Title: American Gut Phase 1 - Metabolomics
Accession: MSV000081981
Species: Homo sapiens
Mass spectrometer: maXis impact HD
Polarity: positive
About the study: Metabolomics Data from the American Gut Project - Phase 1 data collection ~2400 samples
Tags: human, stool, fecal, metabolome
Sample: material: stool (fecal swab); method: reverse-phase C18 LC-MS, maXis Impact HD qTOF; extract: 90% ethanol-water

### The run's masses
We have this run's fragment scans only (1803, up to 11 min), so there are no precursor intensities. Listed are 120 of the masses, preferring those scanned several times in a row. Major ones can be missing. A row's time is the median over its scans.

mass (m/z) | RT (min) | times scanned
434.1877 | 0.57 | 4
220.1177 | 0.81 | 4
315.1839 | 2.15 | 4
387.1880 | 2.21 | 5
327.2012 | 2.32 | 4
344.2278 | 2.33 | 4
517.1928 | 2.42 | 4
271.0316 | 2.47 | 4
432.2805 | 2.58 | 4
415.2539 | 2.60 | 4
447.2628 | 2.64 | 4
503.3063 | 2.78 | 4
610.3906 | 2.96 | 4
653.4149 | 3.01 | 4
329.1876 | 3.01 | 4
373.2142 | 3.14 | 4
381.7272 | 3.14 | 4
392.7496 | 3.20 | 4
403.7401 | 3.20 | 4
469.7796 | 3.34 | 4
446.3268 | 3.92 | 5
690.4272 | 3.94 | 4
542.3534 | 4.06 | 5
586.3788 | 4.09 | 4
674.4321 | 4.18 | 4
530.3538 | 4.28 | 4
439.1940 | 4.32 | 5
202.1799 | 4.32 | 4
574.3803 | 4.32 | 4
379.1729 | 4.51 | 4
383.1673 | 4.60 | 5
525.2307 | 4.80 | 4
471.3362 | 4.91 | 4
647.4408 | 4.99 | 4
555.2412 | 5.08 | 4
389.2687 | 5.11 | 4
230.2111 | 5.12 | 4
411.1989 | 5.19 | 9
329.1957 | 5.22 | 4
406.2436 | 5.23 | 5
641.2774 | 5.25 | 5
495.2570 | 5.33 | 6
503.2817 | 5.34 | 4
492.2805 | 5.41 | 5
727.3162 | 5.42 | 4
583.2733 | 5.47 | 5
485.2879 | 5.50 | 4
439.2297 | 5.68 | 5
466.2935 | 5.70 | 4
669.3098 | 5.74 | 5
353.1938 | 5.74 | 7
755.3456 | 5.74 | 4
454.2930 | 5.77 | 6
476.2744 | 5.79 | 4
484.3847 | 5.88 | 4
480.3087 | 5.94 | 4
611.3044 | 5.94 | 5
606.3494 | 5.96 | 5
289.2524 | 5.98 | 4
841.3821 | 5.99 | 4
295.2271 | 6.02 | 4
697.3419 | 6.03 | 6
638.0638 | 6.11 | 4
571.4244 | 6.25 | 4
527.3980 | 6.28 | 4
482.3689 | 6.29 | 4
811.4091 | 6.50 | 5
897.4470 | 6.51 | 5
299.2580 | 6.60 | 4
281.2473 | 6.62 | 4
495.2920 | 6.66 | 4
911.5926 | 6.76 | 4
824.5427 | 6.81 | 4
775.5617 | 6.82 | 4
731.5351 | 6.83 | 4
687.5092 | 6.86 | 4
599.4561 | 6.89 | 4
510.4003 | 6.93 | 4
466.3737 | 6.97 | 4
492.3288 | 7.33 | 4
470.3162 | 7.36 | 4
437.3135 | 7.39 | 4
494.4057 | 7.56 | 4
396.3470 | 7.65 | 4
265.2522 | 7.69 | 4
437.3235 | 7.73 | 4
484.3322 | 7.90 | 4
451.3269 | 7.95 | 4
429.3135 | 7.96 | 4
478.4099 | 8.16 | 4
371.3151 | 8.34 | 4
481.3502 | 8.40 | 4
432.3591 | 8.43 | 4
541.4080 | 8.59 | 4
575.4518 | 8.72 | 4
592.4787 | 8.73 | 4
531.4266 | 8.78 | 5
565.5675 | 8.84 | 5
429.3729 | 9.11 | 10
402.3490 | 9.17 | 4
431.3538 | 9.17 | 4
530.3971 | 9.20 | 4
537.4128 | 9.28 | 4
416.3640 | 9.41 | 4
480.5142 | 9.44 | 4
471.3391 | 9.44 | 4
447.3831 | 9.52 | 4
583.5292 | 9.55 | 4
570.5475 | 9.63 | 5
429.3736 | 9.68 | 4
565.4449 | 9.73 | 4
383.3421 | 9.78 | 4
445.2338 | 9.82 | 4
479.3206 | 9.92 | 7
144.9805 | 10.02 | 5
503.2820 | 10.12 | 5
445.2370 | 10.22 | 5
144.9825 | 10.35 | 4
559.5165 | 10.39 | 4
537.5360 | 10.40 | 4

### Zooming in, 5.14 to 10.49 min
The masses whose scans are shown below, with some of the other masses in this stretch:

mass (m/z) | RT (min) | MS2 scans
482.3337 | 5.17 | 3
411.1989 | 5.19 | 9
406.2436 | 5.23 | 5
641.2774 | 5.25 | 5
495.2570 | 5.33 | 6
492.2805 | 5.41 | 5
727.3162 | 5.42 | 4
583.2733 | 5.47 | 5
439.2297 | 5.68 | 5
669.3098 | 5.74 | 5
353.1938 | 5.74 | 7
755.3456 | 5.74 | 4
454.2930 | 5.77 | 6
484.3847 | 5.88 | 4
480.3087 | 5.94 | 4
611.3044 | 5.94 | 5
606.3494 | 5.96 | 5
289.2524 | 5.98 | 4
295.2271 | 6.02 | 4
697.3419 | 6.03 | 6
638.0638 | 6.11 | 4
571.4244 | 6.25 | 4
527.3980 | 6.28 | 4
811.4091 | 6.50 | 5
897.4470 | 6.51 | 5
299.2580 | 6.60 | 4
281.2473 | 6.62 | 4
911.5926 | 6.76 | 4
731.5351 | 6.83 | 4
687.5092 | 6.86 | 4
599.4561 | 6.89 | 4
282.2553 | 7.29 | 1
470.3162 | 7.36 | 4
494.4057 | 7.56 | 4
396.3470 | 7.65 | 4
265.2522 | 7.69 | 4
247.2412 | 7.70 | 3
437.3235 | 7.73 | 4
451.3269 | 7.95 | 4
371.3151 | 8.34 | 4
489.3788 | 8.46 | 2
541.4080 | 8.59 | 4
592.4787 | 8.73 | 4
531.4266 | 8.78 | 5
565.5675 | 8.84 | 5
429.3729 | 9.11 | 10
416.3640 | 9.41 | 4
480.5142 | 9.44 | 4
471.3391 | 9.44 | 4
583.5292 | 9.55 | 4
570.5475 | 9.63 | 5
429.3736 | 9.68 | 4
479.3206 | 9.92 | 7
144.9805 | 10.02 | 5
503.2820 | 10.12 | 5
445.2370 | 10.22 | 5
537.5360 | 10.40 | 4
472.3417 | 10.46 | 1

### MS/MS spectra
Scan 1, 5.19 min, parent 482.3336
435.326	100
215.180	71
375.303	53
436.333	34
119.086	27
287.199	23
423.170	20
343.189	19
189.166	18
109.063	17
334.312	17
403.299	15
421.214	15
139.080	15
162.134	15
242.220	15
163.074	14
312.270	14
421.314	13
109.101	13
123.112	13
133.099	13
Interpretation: Low-mass fragments fit 119.086 C9H11+, 109.101 C8H13+.

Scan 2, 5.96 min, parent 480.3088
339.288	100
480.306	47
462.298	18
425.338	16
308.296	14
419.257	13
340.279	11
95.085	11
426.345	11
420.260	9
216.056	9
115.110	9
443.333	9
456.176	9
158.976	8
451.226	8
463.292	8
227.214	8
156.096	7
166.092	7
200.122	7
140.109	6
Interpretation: Level 3: LPE 18:1 | C23H46NO7P | [M+H]+.
Peak assignments:
- m/z 95.085 C7H11+
- m/z 308.296 C20H38NO+
- m/z 339.288 C21H39O3+
- m/z 419.257 C21H40O6P+ loss of C2H7NO
- m/z 462.298 C23H45NO6P+ loss of H2O
- m/z 480.306 C23H47NO7P+ (precursor)

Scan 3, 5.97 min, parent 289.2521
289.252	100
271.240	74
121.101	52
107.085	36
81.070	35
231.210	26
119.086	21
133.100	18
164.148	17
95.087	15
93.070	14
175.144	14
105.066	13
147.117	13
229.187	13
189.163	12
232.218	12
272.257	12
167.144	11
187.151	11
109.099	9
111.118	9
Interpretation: Ion formula C20H33O+; adduct and structure open.
Peak assignments:
- m/z 81.070 C6H9+
- m/z 93.070 C7H9+
- m/z 107.085 C8H11+
- m/z 119.086 C9H11+
- m/z 121.101 C9H13+
- m/z 133.100 C10H13+
- m/z 147.117 C11H15+
- m/z 189.163 C14H21+
- m/z 231.210 C17H27+ loss of C3H6O
- m/z 232.218 C17H28+•
- m/z 271.240 C20H31+ loss of H2O
- m/z 289.252 C20H33O+ (precursor)
Possible structures for C20H32O [M+H]+ (probability):
- Ethylestrenol, CCC1(O)CCC2C3CCC4=CCCCC4C3CCC21C 0.10
- C=CC1(C)C=C2CCC3C(C)(C)C(O)CCC3(C)C2CC1 0.03
- not listed 0.87

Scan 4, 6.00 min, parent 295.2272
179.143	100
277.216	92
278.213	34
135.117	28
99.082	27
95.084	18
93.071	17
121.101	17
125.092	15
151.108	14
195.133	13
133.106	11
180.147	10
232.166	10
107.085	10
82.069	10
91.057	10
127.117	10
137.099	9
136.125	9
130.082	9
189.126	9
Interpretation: Ion formula C18H31O3+; adduct and structure open.
Peak assignments:
- m/z 107.085 C8H11+
- m/z 121.101 C9H13+
- m/z 135.117 C10H15+
- m/z 179.143 C12H19O+
- m/z 277.216 C18H29O2+ loss of H2O

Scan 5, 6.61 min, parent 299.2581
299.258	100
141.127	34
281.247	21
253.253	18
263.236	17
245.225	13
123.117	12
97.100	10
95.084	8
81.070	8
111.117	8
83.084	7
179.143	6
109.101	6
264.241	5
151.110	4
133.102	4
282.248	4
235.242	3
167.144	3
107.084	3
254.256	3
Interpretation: Ion formula C18H35O3+; adduct and structure open. Class: Fatty Acyls.
Peak assignments:
- m/z 81.070 C6H9+
- m/z 83.084 C6H11+
- m/z 97.100 C7H13+
- m/z 109.101 C8H13+
- m/z 111.117 C8H15+
- m/z 123.117 C9H15+
- m/z 141.127 C9H17O+
- m/z 235.242 C17H31+ loss of CH2O2 + H2O
- m/z 245.225 C18H29+ loss of 3 H2O
- m/z 253.253 C17H33O+ loss of CH2O2
- m/z 263.236 C18H31O+ loss of 2 H2O
- m/z 281.247 C18H33O2+ loss of H2O
- m/z 299.258 C18H35O3+ (precursor)

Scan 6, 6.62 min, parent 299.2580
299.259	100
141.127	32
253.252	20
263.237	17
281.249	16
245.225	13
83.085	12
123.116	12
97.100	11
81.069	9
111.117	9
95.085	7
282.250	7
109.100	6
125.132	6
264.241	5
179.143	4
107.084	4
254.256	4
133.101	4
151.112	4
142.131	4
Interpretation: Ion formula C18H35O3+; adduct and structure open. Class: Fatty Acyls.
Peak assignments:
- m/z 81.069 C6H9+
- m/z 83.085 C6H11+
- m/z 95.085 C7H11+
- m/z 97.100 C7H13+
- m/z 111.117 C8H15+
- m/z 123.116 C9H15+
- m/z 125.132 C9H17+
- m/z 133.101 C10H13+
- m/z 141.127 C9H17O+
- m/z 151.112 C10H15O+
- m/z 245.225 C18H29+ loss of 3 H2O
- m/z 253.252 C17H33O+ loss of CH2O2
- m/z 263.237 C18H31O+ loss of 2 H2O
- m/z 281.249 C18H33O2+ loss of H2O
- m/z 299.259 C18H35O3+ (precursor)

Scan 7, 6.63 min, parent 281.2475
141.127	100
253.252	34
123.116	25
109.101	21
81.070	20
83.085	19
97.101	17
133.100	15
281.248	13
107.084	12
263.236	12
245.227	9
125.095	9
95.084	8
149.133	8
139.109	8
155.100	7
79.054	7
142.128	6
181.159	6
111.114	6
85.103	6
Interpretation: Ion formula C18H33O2+; adduct and structure open.
Peak assignments:
- m/z 79.054 C6H7+
- m/z 81.070 C6H9+
- m/z 83.085 C6H11+
- m/z 97.101 C7H13+
- m/z 109.101 C8H13+
- m/z 123.116 C9H15+
- m/z 125.095 C8H13O+
- m/z 133.100 C10H13+
- m/z 141.127 C9H17O+
- m/z 149.133 C11H17+
- m/z 181.159 C12H21O+
- m/z 245.227 C18H29+ loss of 2 H2O
- m/z 253.252 C17H33O+ loss of CO
- m/z 263.236 C18H31O+ loss of H2O
- m/z 281.248 C18H33O2+ (precursor)

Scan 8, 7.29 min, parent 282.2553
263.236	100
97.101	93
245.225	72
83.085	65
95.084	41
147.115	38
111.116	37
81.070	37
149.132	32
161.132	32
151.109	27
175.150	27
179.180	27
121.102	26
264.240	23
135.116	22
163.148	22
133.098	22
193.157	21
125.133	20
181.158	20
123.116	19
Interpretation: Low-mass fragments fit 163.148 C12H19+, 135.116 C10H15+, 125.133 C9H17+, 123.116 C9H15+, 121.102 C9H13+, 97.101 C7H13+, 83.085 C6H11+, 81.070 C6H9+.

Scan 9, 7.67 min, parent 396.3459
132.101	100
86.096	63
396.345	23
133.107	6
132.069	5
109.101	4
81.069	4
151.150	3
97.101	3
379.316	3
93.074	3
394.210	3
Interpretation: [M+H]+ of FA 18:1 amide of leucine, C24H45NO3; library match, given at the level the spectrum supports. Double-bond position and branching are not determined.
Peak assignments:
- m/z 81.069 C6H9+
- m/z 86.096 C5H12N+
- m/z 97.101 C7H13+
- m/z 109.101 C8H13+
- m/z 132.101 C6H14NO2+
- m/z 396.345 C24H46NO3+ (precursor)

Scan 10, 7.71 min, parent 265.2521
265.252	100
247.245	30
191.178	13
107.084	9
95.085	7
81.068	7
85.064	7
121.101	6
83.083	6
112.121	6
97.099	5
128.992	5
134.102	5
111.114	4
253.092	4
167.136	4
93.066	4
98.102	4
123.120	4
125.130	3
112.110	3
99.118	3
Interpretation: Ion formula C18H33O+; adduct and structure open.

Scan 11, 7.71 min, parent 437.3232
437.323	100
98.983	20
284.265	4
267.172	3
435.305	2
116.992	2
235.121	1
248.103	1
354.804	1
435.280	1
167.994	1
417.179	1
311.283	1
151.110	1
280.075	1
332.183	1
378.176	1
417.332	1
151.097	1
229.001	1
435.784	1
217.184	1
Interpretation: Best ion formula, uncertain: C24H46NaO5+. This ion alone may not settle the call.

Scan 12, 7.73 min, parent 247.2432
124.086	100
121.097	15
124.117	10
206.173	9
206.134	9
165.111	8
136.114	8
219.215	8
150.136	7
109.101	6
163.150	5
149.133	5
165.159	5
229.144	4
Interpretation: Best ion formula, uncertain: C18H31+. A better scan would help confirm this. Much of the strong signal is not assigned to this ion.

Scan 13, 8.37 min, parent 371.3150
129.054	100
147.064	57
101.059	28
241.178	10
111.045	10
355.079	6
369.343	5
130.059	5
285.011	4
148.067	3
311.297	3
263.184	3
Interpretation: Level 3: C22H42O4 | [M+H]+ | Di(2-ethylhexyl) adipate or isomer | CCCCC(CC)COC(=O)CCCCC(=O)OCC(CC)CCCC. (Lipids and lipid-like molecules > Fatty Acyls).
Peak assignments:
- m/z 101.059 C5H9O2+
- m/z 129.054 C6H9O3+
- m/z 147.064 C6H11O4+
- m/z 241.178 C14H25O3+

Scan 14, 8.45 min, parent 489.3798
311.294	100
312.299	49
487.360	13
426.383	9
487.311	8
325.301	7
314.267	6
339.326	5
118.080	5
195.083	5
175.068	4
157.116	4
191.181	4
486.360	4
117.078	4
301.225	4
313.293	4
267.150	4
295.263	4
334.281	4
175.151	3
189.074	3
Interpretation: Ion C27H53O7+, likely [M+H]+ of C27H52O7; structure open.
Peak assignments:
- m/z 311.294 C20H39O2+
- m/z 339.326 C22H43O2+
Possible structures for C27H52O7 [M+H]+ (probability):
- CCCCCCCCCCCCCCCCCC(=O)OCCOCCOCCOCCC(=O)O 0.23
- CCCCCCCCCCCCCCCCCC(=O)OCCOCCOCCOCC(=O)OC 0.04
- not listed 0.73

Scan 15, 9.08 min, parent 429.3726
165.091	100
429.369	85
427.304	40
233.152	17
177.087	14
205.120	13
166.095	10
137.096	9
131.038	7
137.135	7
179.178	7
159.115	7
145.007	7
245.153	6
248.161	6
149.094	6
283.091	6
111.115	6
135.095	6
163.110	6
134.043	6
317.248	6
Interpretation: Ion formula C29H49O2+; adduct and structure open.
Peak assignments:
- m/z 137.096 C9H13O+
- m/z 165.091 C10H13O2+
- m/z 245.153 C16H21O2+
- m/z 317.248 C21H33O2+
- m/z 429.369 C29H49O2+ (precursor)

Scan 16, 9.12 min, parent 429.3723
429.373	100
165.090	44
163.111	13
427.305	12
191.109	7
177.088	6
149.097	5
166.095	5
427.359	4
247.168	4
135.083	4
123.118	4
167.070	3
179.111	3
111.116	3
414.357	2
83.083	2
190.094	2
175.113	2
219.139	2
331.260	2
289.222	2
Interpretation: Ion formula C29H49O2+; adduct and structure open.
Peak assignments:
- m/z 111.116 C8H15+
- m/z 163.111 C11H15O+
- m/z 165.090 C10H13O2+
- m/z 219.139 C14H19O2+
- m/z 247.168 C16H23O2+
- m/z 429.373 C29H49O2+ (precursor)

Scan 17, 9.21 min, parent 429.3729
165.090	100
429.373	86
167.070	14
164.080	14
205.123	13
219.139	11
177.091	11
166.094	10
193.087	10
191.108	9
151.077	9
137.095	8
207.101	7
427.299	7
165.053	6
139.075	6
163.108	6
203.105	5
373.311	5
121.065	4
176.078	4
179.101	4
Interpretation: Ion formula C29H49O2+; adduct and structure open.
Peak assignments:
- m/z 121.065 C8H9O+
- m/z 139.075 C8H11O2+
- m/z 165.090 C10H13O2+
- m/z 177.091 C11H13O2+
- m/z 203.105 C13H15O2+
- m/z 205.123 C13H17O2+
- m/z 373.311 C25H41O2+ loss of C4H8
- m/z 429.373 C29H49O2+ (precursor)

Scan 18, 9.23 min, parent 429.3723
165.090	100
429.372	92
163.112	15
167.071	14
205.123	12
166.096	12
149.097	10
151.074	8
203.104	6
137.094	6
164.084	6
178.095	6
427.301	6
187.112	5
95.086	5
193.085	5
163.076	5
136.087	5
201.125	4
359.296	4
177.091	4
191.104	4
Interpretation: Ion formula C29H49O2+; adduct and structure open.
Peak assignments:
- m/z 95.086 C7H11+
- m/z 163.112 C11H15O+
- m/z 165.090 C10H13O2+
- m/z 177.091 C11H13O2+
- m/z 187.112 C13H15O+
- m/z 205.123 C13H17O2+
- m/z 359.296 C24H39O2+ loss of C5H10
- m/z 429.372 C29H49O2+ (precursor)

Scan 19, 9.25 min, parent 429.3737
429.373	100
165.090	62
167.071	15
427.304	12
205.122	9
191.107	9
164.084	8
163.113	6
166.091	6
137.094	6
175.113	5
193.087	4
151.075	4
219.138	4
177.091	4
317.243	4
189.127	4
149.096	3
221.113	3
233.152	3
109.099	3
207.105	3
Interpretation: Ion formula C29H49O2+; adduct and structure open.
Peak assignments:
- m/z 149.096 C10H13O+
- m/z 151.075 C9H11O2+
- m/z 164.084 C10H12O2+•
- m/z 165.090 C10H13O2+
- m/z 177.091 C11H13O2+
- m/z 189.127 C13H17O+
- m/z 191.107 C12H15O2+
- m/z 205.122 C13H17O2+
- m/z 219.138 C14H19O2+
- m/z 233.152 C15H21O2+
- m/z 429.373 C29H49O2+ (precursor)

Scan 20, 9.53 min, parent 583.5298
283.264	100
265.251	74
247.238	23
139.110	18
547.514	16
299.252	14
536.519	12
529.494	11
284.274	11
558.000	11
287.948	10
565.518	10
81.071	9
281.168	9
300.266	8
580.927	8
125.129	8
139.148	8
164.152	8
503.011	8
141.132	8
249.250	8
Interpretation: Ion formula C36H71O5+; adduct and structure open.
Peak assignments:
- m/z 139.148 C10H19+
- m/z 265.251 C18H33O+
- m/z 283.264 C18H35O2+
- m/z 529.494 C36H65O2+ loss of 3 H2O
- m/z 565.518 C36H69O4+ loss of H2O
Possible structures for C36H70O5 [M+H]+ (probability):
- 12-(12-hydroxyoctadecanoyloxy)octadecanoic acid, CCCCCCC(O)CCCCCCCCCCC(=O)OC(CCCCCC)CCCCCCCCCCC(=O)O 0.14
- 2-(2-hexadecanoyloxyethoxy)ethyl hexadecanoate, CCCCCCCCCCCCCCCC(=O)OCCOCCOC(=O)CCCCCCCCCCCCCCC 0.07
- 18-(18-hydroxyoctadecanoyloxy)octadecanoic acid, O=C(O)CCCCCCCCCCCCCCCCCOC(=O)CCCCCCCCCCCCCCCCCO 0.06
- 12-(7-hydroxyoctadecanoyloxy)octadecanoic acid, CCCCCCCCCCCC(O)CCCCCC(=O)OC(CCCCCC)CCCCCCCCCCC(=O)O 0.05
- not listed 0.68

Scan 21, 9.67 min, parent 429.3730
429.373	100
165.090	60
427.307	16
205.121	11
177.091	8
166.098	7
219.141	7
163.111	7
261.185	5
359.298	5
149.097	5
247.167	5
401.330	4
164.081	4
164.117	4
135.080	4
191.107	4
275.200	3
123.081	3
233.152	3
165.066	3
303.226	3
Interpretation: Ion formula C29H49O2+; adduct and structure open. Class: Prenol lipids.
Peak assignments:
- m/z 123.081 C8H11O+
- m/z 135.080 C9H11O+
- m/z 163.111 C11H15O+
- m/z 165.090 C10H13O2+
- m/z 166.098 C10H14O2+•
- m/z 177.091 C11H13O2+
- m/z 191.107 C12H15O2+
- m/z 205.121 C13H17O2+
- m/z 233.152 C15H21O2+
- m/z 247.167 C16H23O2+
- m/z 261.185 C17H25O2+
- m/z 275.200 C18H27O2+
- m/z 429.373 C29H49O2+ (precursor)

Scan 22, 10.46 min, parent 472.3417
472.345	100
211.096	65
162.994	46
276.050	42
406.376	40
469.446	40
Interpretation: Best ion formula, uncertain: C29H46NO4+.

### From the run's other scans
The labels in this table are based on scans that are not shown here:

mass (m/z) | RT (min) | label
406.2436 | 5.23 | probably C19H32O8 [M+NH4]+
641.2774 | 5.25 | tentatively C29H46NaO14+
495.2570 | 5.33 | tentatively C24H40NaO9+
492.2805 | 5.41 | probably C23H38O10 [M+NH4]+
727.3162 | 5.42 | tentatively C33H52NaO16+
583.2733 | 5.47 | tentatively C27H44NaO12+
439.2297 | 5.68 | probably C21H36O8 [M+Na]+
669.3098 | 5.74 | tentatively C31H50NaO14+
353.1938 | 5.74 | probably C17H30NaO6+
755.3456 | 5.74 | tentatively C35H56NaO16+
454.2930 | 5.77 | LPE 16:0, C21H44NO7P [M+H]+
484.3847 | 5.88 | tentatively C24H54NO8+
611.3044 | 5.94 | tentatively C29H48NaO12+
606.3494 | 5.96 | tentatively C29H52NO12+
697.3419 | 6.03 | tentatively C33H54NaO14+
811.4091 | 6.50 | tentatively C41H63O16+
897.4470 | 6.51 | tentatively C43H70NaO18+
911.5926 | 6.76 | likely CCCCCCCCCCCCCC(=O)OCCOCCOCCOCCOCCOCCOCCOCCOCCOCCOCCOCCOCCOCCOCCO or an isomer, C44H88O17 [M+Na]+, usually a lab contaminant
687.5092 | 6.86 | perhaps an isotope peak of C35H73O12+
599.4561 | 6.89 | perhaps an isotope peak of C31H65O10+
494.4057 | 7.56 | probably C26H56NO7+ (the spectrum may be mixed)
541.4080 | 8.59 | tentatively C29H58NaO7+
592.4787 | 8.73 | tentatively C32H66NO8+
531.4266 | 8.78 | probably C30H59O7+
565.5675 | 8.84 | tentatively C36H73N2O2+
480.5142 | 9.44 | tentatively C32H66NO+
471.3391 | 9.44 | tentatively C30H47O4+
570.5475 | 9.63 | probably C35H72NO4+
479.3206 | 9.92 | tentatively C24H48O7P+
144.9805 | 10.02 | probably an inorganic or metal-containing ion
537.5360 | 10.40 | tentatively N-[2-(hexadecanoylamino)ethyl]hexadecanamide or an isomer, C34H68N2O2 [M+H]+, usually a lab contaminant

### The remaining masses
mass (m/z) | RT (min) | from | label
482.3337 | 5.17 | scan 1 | unassigned
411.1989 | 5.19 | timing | probably [M+Na]+ of the molecule that gives 406.2436 (C19H32O8)
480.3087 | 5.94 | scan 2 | LPE 18:1, C23H46NO7P [M+H]+
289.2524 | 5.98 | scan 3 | C20H33O+
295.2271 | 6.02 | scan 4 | C18H31O3+
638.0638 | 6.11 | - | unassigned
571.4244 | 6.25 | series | probably a PEG-type polymer or detergent, one of a series 44.026 Da apart in neutral mass
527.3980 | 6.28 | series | probably a PEG-type polymer or detergent, one of a series 44.026 Da apart in neutral mass
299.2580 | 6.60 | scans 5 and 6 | C18H35O3+
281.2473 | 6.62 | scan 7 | C18H33O2+
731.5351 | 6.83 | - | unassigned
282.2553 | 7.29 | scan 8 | unassigned
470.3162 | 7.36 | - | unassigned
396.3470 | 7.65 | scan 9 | putatively FA 18:1 amide of leucine, C24H45NO3 [M+H]+
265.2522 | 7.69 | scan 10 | probably C18H33O+
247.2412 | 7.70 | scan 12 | tentatively C18H31+ (the spectrum may be mixed)
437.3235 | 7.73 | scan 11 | tentatively C24H46NaO5+
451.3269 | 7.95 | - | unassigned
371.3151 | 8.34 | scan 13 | tentatively Di(2-ethylhexyl) adipate or an isomer, C22H42O4 [M+H]+, usually a lab contaminant
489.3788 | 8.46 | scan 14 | probably C27H52O7 [M+H]+
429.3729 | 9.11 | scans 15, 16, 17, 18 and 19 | C29H49O2+
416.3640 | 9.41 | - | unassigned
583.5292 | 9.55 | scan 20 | C36H71O5+
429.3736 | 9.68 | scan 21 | C29H49O2+
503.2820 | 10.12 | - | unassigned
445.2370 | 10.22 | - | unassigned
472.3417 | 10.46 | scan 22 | tentatively C29H46NO4+

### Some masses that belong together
- At 5.23 min, 2 masses probably come from one molecule, C19H32O8: 406.2436 [M+NH4]+ and 411.1989 [M+Na]+.